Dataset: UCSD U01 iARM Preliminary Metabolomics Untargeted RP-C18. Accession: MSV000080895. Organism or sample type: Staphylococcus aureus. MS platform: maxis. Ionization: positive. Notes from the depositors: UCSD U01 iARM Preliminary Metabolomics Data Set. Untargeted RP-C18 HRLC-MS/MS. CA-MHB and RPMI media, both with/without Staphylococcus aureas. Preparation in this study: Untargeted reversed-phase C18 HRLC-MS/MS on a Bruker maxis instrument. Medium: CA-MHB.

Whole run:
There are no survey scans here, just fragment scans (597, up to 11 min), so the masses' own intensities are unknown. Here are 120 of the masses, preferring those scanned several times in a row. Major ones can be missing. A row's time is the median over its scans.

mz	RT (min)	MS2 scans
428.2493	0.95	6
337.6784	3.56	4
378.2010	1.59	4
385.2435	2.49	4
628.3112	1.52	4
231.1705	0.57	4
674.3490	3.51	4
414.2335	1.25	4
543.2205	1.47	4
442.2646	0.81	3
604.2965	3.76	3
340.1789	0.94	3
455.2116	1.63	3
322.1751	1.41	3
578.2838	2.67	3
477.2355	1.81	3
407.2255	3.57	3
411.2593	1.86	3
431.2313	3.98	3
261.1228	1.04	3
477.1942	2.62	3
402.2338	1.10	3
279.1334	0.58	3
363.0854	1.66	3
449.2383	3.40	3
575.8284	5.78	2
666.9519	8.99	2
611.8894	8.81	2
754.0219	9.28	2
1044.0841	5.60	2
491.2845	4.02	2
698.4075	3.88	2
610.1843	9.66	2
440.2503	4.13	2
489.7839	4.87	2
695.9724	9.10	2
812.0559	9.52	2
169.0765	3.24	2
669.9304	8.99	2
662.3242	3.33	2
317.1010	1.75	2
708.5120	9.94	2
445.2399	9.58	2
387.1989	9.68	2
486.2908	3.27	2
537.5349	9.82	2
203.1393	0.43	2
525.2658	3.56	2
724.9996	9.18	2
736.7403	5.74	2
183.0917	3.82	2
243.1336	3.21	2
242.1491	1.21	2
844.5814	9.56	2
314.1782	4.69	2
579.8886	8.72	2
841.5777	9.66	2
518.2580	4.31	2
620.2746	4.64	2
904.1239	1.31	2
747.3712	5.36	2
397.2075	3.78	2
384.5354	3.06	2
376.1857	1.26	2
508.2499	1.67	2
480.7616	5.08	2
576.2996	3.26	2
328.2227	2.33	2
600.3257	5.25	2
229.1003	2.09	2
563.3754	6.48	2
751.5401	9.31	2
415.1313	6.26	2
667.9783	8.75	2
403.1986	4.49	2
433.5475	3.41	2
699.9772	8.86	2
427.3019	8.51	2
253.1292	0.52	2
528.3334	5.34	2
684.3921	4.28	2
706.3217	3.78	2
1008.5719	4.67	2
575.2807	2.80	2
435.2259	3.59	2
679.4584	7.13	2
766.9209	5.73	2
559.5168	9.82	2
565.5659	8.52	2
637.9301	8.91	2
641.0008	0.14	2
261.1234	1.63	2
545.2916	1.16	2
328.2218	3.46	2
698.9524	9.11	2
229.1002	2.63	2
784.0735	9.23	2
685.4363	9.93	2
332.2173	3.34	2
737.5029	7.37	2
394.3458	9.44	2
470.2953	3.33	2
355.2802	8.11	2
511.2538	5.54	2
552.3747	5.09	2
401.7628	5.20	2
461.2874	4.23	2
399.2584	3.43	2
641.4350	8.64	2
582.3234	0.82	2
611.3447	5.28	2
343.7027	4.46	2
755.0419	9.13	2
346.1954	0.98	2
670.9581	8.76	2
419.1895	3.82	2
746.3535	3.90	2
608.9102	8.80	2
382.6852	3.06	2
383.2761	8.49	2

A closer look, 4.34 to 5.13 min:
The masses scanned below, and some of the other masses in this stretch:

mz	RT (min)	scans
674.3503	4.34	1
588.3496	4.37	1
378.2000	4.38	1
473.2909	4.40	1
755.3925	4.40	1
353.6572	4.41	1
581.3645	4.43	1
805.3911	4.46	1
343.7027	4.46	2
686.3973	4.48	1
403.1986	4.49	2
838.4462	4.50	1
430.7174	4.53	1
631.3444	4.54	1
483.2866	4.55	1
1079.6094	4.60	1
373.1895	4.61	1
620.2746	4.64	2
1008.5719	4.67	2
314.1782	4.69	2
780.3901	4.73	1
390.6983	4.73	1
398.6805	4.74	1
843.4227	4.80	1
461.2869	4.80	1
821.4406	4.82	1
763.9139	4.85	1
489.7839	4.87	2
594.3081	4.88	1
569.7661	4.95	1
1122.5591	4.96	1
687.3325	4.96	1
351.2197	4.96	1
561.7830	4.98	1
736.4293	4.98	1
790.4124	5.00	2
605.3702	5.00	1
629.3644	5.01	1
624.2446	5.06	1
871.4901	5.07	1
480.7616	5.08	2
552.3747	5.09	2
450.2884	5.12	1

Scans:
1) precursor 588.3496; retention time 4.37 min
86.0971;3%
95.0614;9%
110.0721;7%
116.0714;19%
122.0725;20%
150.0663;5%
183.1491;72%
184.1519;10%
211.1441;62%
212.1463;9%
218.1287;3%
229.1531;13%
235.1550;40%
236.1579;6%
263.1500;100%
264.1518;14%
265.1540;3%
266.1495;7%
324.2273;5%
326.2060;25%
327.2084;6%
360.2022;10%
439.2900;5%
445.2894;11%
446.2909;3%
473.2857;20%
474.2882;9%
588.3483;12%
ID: Ion formula probably C29H46N7O6+. Estimated probability 0.72.
Annotated peaks: 95.0614: C5H7N2+; 110.0721: C5H8N3+; 116.0714: C5H10NO2+; 122.0725: C6H8N3+; 150.0663: C7H8N3O+; 183.1491: C10H19N2O+; 211.1441: C11H19N2O2+; 229.1531: C11H21N2O3+; 473.2857: C24H37N6O4+ (C5H9NO2 lost); 588.3483: precursor

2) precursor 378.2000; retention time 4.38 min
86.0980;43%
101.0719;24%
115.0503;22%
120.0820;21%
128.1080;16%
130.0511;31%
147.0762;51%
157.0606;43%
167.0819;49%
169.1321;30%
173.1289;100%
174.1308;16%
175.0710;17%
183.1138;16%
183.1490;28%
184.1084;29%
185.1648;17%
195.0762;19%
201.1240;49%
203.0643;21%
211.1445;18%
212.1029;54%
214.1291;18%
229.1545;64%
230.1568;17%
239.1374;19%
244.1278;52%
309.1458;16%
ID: Ion formula probably C19H28N3O5+. The call may need more than this one scan. Estimated probability 0.63.
Chance of each structure for C19H27N3O5 [M+H]+: Tyr-Pro-Val, CC(C)C(NC(=O)C1CCCN1C(=O)C(N)Cc1ccc(O)cc1)C(=O)O: 0.40; other: 0.60
Annotated peaks: 86.0980: C5H12N+; 101.0719: C4H9N2O+; 115.0503: C4H7N2O2+; 120.0820: C8H10N+; 128.1080: C7H14NO+; 130.0511: C5H8NO3+; 147.0762: C5H11N2O3+; 157.0606: C6H9N2O3+; 167.0819: C8H11N2O2+; 173.1289: C8H17N2O2+; 175.0710: C6H11N2O4+; 183.1138: C9H15N2O2+ (C10H13NO3 lost); 183.1490: C10H19N2O+ (C9H9NO4 lost); 184.1084: C8H14N3O2+ (C11H14O3 lost); 185.1648: C10H21N2O+ (C9H7NO4 lost); 195.0762: C9H11N2O3+ (C10H17NO2 lost); 201.1240: C9H17N2O3+ (C10H11NO2 lost); 211.1445: C11H19N2O2+ (C8H9NO3 lost); 212.1029: C9H14N3O3+ (C10H14O2 lost); 229.1545: C11H21N2O3+ (C8H7NO2 lost); 239.1374: C12H19N2O3+ (C7H9NO2 lost); 244.1278: C10H18N3O4+ (C9H10O lost); 309.1458: C15H21N2O5+ (C4H7N lost)

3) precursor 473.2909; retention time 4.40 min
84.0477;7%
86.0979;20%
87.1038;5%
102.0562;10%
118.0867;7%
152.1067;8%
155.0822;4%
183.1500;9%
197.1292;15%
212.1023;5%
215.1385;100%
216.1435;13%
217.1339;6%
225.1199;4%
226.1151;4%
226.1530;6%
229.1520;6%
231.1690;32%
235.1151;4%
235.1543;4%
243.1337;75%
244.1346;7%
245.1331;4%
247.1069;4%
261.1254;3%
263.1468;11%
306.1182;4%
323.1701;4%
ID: Ion C22H41N4O7+, likely [M+H]+ of C22H40N4O7; structure open. This scan alone may not settle the call. Estimated probability 0.83.
Annotated peaks: 86.0979: C5H12N+; 102.0562: C4H8NO2+; 118.0867: C5H12NO2+; 152.1067: C9H14NO+; 155.0822: C7H11N2O2+; 183.1500: C10H19N2O+; 197.1292: C10H17N2O2+; 212.1023: C9H14N3O3+; 215.1385: C10H19N2O3+; 217.1339: C13H17N2O+; 225.1199: C6H17N4O5+; 231.1690: C11H23N2O3+; 243.1337: C11H19N2O4+; 245.1331: C19H17+

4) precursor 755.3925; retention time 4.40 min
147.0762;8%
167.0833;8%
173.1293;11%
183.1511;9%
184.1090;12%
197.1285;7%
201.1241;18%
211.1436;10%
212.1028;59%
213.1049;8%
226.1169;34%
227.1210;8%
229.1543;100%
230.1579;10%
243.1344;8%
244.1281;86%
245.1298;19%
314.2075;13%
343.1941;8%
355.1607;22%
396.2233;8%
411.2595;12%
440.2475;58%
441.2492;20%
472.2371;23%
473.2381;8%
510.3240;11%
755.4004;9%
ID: Ion C33H55N8O12+, likely [M+H]+ of C33H54N8O12; structure open. This scan alone may not settle the call. Estimated probability 0.74.
Annotated peaks: 147.0762: C5H11N2O3+; 167.0833: C8H11N2O2+; 173.1293: C8H17N2O2+; 183.1511: C10H19N2O+; 184.1090: C8H14N3O2+; 201.1241: C9H17N2O3+; 212.1028: C9H14N3O3+; 755.4004: precursor

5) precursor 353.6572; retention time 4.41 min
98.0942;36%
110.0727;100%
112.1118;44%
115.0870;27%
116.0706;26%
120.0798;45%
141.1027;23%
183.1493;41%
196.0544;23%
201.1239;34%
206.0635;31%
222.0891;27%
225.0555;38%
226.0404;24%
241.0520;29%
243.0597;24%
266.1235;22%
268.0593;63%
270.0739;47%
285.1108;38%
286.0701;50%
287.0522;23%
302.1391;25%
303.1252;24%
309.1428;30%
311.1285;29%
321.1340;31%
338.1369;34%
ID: Fragments with one fitting formula: 116.0706 C5H10NO2+, 115.0870 C5H11N2O+, 112.1118 C7H14N+.

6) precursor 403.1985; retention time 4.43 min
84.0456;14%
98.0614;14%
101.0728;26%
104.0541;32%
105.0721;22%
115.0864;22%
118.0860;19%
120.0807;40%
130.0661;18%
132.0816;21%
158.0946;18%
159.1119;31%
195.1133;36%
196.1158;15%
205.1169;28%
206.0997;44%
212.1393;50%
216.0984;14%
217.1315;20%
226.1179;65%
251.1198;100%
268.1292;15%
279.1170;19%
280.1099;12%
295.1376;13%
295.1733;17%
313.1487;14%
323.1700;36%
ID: Fragments with one fitting formula: 130.0661 C9H8N+, 118.0860 C5H12NO2+, 115.0864 C5H11N2O+, 101.0728 C4H9N2O+, 84.0456 C4H6NO+. Often a marker: 130.0661 (indole methylene); isomers are possible. Candidate ion formulas, none certain: C20H27N4O5+, score 0.11.

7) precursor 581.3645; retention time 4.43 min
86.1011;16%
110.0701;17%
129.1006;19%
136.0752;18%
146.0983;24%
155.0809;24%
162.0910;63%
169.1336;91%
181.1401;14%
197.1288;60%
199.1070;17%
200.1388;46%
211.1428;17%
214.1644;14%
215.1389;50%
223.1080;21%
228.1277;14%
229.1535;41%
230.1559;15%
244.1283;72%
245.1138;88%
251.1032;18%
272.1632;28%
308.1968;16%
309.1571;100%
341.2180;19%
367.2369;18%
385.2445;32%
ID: Ion C28H49N6O7+, likely [M+H]+ of C28H48N6O7; structure open. This scan alone may not settle the call. Estimated probability 0.71.
Chance of each structure for C28H48N6O7 [M+H]+: CC(C)CC(NC(=O)C(NC(=O)C1CCCN1)C(C)C)C(=O)NCC(=O)N1CCCC1C(=O)NC(C(=O)O)C(C)C: 0.16; other: 0.84
Annotated peaks: 110.0701: C5H8N3+; 136.0752: C8H10NO+; 146.0983: C10H12N+; 162.0910: C10H12NO+; 169.1336: C9H17N2O+; 197.1288: C10H17N2O2+; 215.1389: C10H19N2O3+; 223.1080: C11H15N2O3+; 229.1535: C11H21N2O3+; 309.1571: C14H21N4O4+; 367.2369: C18H31N4O4+

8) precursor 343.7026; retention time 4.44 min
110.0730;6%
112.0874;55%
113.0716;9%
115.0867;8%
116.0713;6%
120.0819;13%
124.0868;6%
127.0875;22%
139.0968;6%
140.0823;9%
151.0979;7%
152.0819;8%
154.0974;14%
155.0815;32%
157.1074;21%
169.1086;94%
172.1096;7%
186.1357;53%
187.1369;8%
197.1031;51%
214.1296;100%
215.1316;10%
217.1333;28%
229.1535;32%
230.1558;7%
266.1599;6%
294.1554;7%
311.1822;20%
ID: Fragments with one fitting formula: 116.0713 C5H10NO2+, 115.0867 C5H11N2O+.

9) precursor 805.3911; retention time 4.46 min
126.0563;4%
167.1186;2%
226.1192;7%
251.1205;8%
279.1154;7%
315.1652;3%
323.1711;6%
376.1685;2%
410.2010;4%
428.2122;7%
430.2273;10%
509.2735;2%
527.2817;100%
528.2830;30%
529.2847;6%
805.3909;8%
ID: Ion C37H57N8O10S+, likely [M+H]+ of C37H56N8O10S; structure open. Estimated probability 0.85.
Chance of each structure for C37H56N8O10S [M+H]+: CSCCC(N)C(=O)NC(Cc1ccccc1)C(=O)N1CCCC1C(=O)N1CCCC1C(=O)NC(CCC(N)=O)C(=O)NC(CO)C(=O)NC(C(=O)O)C(C)C (in silico): 0.21; other: 0.79
Annotated peaks: 226.1192: C10H16N3O3+; 805.3909: precursor

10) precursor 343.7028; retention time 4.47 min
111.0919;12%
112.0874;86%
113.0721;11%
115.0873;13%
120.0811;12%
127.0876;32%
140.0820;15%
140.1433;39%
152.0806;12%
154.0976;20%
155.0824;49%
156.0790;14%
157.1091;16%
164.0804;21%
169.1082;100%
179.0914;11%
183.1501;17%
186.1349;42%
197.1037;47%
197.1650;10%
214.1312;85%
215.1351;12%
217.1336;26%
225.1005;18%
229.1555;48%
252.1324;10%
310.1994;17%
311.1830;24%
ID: Fragments with one fitting formula: 140.1433 C9H18N+, 115.0873 C5H11N2O+, 113.0721 C5H9N2O+.

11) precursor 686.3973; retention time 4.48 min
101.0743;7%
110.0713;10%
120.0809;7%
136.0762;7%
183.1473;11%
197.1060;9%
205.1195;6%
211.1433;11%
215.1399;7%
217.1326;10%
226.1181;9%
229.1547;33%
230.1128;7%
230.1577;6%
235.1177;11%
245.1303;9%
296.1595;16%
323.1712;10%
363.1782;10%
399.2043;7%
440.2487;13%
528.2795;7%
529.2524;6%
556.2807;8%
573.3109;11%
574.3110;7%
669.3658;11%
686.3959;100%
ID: [M+H]+ of C33H51N9O7; a weak lead is CCC(C)C(NC(=O)C1CCCN1C(=O)C(Cc1ccccc1)NC(=O)C1CCCN1C(=O)CNC(=O)C(N)CCCNC(=N)N)C(=O)O or something close to it. Estimated probability 0.57. Likely class: Polypeptides. This scan alone may not settle the call.
Annotated peaks: 110.0713: C5H8N3+; 120.0809: C8H10N+; 136.0762: C8H10NO+; 215.1399: C10H19N2O3+; 528.2795: C27H38N5O6+ (C6H14N4O lost); 529.2524: C24H33N8O6+ (C9H19NO lost); 556.2807: C28H38N5O7+ (C5H14N4 lost); 686.3959: precursor

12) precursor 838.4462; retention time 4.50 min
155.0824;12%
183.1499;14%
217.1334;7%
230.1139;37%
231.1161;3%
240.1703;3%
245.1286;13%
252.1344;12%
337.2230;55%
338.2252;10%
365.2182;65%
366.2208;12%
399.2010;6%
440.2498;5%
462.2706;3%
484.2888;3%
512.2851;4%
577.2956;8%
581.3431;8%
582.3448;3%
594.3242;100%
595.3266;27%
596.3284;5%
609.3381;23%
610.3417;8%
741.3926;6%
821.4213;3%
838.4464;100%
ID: [M+H]+ of C41H59N9O10; a weak lead is CCC(C)C(NC(=O)C1CCCN1C(=O)CNC(=O)C1CCCN1C(=O)C(Cc1ccccc1)NC(=O)C1CCCN1)C(=O)N1CCCC1C(=O)NC(CC(N)=O)C(=O)O or something close to it. Estimated probability 0.52. Likely class: Peptidomimetics.
Annotated peaks: 155.0824: C7H11N2O2+; 183.1499: C10H19N2O+; 217.1334: C13H17N2O+; 838.4464: precursor

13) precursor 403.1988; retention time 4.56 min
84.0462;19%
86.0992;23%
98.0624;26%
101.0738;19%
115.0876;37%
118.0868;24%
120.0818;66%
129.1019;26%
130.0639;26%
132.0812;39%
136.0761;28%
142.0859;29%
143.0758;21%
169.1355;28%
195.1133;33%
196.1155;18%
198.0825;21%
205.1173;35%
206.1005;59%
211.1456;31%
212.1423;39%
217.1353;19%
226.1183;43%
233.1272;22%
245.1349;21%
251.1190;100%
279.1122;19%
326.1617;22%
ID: Fragments with one fitting formula: 120.0818 C8H10N+, 118.0868 C5H12NO2+, 115.0876 C5H11N2O+, 84.0462 C4H6NO+. Often a marker: 120.0818 (phenylalanine immonium), 84.0462 (glutamate or glutamine fragment); isomers are possible.

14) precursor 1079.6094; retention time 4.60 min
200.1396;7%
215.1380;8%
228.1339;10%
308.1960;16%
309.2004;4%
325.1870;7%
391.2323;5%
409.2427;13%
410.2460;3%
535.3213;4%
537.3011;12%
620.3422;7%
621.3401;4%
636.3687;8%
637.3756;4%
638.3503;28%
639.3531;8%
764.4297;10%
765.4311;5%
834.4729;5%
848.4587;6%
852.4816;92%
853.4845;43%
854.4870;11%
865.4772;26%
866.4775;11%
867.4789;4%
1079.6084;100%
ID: [M+H]+ of C49H82N12O15; a weak lead is CCC(C)C(NC(=O)C(N)CC(N)=O)C(=O)N1CCCC1C(=O)N1CCCC1C(=O)NC(CC(C)C)C(=O)NC(C(=O)NC(CCC(N)=O)C(=O)NC(C(=O)N1CCCC1C(=O)NC(C(=O)O)C(C)C)C(C)O)C(C)O or something close to it. Estimated probability 0.51. Likely class: Polypeptides.
Chance of each structure for C49H82N12O15 [M+H]+: CCC(C)C(NC(=O)C(N)CC(N)=O)C(=O)N1CCCC1C(=O)N1CCCC1C(=O)NC(CC(C)C)C(=O)NC(C(=O)NC(CCC(N)=O)C(=O)NC(C(=O)N1CCCC1C(=O)NC(C(=O)O)C(C)C)C(C)O)C(C)O: 0.34; CC(C)CC(NC(=O)C1CCCN1C(=O)C1CCCN1C(=O)C(CC(C)C)NC(=O)C(N)CC(N)=O)C(=O)NC(C(=O)NC(CCC(N)=O)C(=O)NC(C(=O)N1CCCC1C(=O)NC(C(=O)O)C(C)C)C(C)O)C(C)O (in silico): 0.03; other: 0.63

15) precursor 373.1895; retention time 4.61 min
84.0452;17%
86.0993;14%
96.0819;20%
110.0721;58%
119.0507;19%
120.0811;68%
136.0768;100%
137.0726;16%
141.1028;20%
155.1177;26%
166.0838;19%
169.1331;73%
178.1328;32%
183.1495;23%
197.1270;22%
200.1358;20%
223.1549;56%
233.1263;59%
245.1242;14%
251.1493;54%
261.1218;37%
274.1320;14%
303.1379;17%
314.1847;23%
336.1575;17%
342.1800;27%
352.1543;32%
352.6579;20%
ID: Fragments with one fitting formula: 96.0819 C6H10N+, 84.0452 C4H6NO+. Often a marker: 84.0452 (glutamate or glutamine fragment); isomers are possible.

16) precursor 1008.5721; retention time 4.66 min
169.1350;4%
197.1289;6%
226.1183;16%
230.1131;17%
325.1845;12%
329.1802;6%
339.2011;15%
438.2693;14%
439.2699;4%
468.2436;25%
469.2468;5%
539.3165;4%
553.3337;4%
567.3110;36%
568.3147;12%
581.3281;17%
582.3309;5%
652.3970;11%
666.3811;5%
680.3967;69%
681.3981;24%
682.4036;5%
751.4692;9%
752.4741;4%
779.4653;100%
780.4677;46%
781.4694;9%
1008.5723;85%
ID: [M+H]+ of C46H77N11O14; a weak lead is CCC(C)C(NC(=O)C(CCC(=O)O)NC(=O)C(CC(C)C)NC(=O)C(CCC(N)=O)NC(=O)C1CCCN1C(=O)C(N)C(C)C)C(=O)NC(C(=O)N1CCCC1C(=O)NC(CC(N)=O)C(=O)O)C(C)C or something close to it. Estimated probability 0.64.
Annotated peaks: 169.1350: C9H17N2O+; 197.1289: C10H17N2O2+; 1008.5723: precursor

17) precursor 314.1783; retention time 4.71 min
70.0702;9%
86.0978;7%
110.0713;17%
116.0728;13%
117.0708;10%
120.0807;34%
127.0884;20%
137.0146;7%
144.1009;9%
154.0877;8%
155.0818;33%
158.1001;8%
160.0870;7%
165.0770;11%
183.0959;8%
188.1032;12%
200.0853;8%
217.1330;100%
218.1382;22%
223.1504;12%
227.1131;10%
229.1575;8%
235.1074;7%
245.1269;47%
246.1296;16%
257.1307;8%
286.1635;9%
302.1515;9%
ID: Fragments with one fitting formula: 117.0708 C9H9+, 116.0728 C5H10NO2+, 86.0978 C5H12N+.

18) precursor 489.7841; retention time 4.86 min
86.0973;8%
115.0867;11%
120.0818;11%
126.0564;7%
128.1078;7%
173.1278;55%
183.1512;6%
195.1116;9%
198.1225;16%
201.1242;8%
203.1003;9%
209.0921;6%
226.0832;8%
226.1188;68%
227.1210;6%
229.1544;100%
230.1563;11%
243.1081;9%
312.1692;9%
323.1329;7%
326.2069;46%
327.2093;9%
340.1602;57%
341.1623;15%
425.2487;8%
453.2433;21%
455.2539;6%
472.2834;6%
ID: Fragments with one fitting formula: 115.0867 C5H11N2O+, 86.0973 C5H12N+.

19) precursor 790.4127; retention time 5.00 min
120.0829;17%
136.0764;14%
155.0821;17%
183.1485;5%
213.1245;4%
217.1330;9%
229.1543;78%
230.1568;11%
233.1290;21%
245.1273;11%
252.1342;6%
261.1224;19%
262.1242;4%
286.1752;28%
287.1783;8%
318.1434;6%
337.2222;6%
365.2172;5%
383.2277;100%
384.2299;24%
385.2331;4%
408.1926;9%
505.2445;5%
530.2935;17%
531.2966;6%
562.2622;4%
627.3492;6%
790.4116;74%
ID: [M+H]+ of C41H55N7O9; probably CCC(C)C(NC(=O)C1CCCN1C(=O)CNC(=O)C1CCCN1C(=O)C(Cc1ccccc1)NC(=O)C1CCCN1C(=O)C(N)Cc1ccc(O)cc1)C(=O)O or a near isomer. Estimated probability 0.72.
Annotated peaks: 120.0829: C8H10N+; 136.0764: C8H10NO+; 155.0821: C7H11N2O2+; 229.1543: C11H21N2O3+; 233.1290: C13H17N2O2+; 252.1342: C12H18N3O3+; 790.4116: precursor

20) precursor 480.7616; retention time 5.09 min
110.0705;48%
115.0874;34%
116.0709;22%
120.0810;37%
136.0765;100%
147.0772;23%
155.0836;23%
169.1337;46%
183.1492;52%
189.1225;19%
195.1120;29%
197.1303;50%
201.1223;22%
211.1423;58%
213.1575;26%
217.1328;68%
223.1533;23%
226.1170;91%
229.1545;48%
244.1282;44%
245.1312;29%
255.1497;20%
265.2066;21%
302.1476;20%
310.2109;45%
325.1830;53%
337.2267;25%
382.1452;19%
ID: Fragments with one fitting formula: 116.0709 C5H10NO2+, 115.0874 C5H11N2O+.

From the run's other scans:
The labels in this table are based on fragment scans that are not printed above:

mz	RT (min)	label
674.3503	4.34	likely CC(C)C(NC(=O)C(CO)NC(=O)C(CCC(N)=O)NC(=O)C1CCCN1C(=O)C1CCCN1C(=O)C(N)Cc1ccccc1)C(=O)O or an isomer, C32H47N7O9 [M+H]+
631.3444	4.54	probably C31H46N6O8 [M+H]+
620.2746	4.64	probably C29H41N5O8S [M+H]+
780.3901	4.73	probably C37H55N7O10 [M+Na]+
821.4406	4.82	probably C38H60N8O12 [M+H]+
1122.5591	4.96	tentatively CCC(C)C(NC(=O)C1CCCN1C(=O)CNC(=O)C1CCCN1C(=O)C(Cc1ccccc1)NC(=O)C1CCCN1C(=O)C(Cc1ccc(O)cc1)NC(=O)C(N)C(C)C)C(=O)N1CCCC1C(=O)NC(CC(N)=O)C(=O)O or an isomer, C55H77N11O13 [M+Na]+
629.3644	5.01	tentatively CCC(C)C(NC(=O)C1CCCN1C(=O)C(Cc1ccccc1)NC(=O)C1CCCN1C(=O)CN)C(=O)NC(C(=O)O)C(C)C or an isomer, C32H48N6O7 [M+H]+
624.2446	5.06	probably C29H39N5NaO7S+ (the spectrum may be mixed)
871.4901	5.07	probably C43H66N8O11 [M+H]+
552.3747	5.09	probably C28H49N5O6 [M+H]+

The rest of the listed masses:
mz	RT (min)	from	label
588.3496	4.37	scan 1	tentatively C29H46N7O6+
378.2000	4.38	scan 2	tentatively C19H28N3O5+
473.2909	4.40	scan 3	probably C22H40N4O7 [M+H]+
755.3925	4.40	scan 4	probably C33H54N8O12 [M+H]+
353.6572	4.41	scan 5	no label
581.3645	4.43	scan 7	probably C28H48N6O7 [M+H]+
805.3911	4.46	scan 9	probably C37H56N8O10S [M+H]+
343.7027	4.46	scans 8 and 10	no label
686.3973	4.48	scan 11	tentatively CCC(C)C(NC(=O)C1CCCN1C(=O)C(Cc1ccccc1)NC(=O)C1CCCN1C(=O)CNC(=O)C(N)CCCNC(=N)N)C(=O)O or an isomer, C33H51N9O7 [M+H]+
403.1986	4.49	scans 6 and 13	no label
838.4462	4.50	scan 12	tentatively CCC(C)C(NC(=O)C1CCCN1C(=O)CNC(=O)C1CCCN1C(=O)C(Cc1ccccc1)NC(=O)C1CCCN1)C(=O)N1CCCC1C(=O)NC(CC(N)=O)C(=O)O or an isomer, C41H59N9O10 [M+H]+
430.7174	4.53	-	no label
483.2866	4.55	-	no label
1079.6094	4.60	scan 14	tentatively CCC(C)C(NC(=O)C(N)CC(N)=O)C(=O)N1CCCC1C(=O)N1CCCC1C(=O)NC(CC(C)C)C(=O)NC(C(=O)NC(CCC(N)=O)C(=O)NC(C(=O)N1CCCC1C(=O)NC(C(=O)O)C(C)C)C(C)O)C(C)O or an isomer, C49H82N12O15 [M+H]+
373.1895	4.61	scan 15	no label
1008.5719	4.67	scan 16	tentatively CCC(C)C(NC(=O)C(CCC(=O)O)NC(=O)C(CC(C)C)NC(=O)C(CCC(N)=O)NC(=O)C1CCCN1C(=O)C(N)C(C)C)C(=O)NC(C(=O)N1CCCC1C(=O)NC(CC(N)=O)C(=O)O)C(C)C or an isomer, C46H77N11O14 [M+H]+
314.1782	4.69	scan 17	no label
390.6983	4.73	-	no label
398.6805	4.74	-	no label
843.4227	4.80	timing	probably [M+Na]+ of the molecule that gives 821.4406 (C38H60N8O12)
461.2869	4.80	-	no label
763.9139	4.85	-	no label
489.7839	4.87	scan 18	no label
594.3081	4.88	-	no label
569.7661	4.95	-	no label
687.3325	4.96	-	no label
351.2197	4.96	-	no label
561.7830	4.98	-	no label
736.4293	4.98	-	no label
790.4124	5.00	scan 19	likely CCC(C)C(NC(=O)C1CCCN1C(=O)CNC(=O)C1CCCN1C(=O)C(Cc1ccccc1)NC(=O)C1CCCN1C(=O)C(N)Cc1ccc(O)cc1)C(=O)O or an isomer, C41H55N7O9 [M+H]+
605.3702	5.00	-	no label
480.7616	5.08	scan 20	no label
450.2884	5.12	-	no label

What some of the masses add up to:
- At 4.82 min, 2 masses probably come from one molecule, C38H60N8O12: 821.4406 [M+H]+ and 843.4227 [M+Na]+.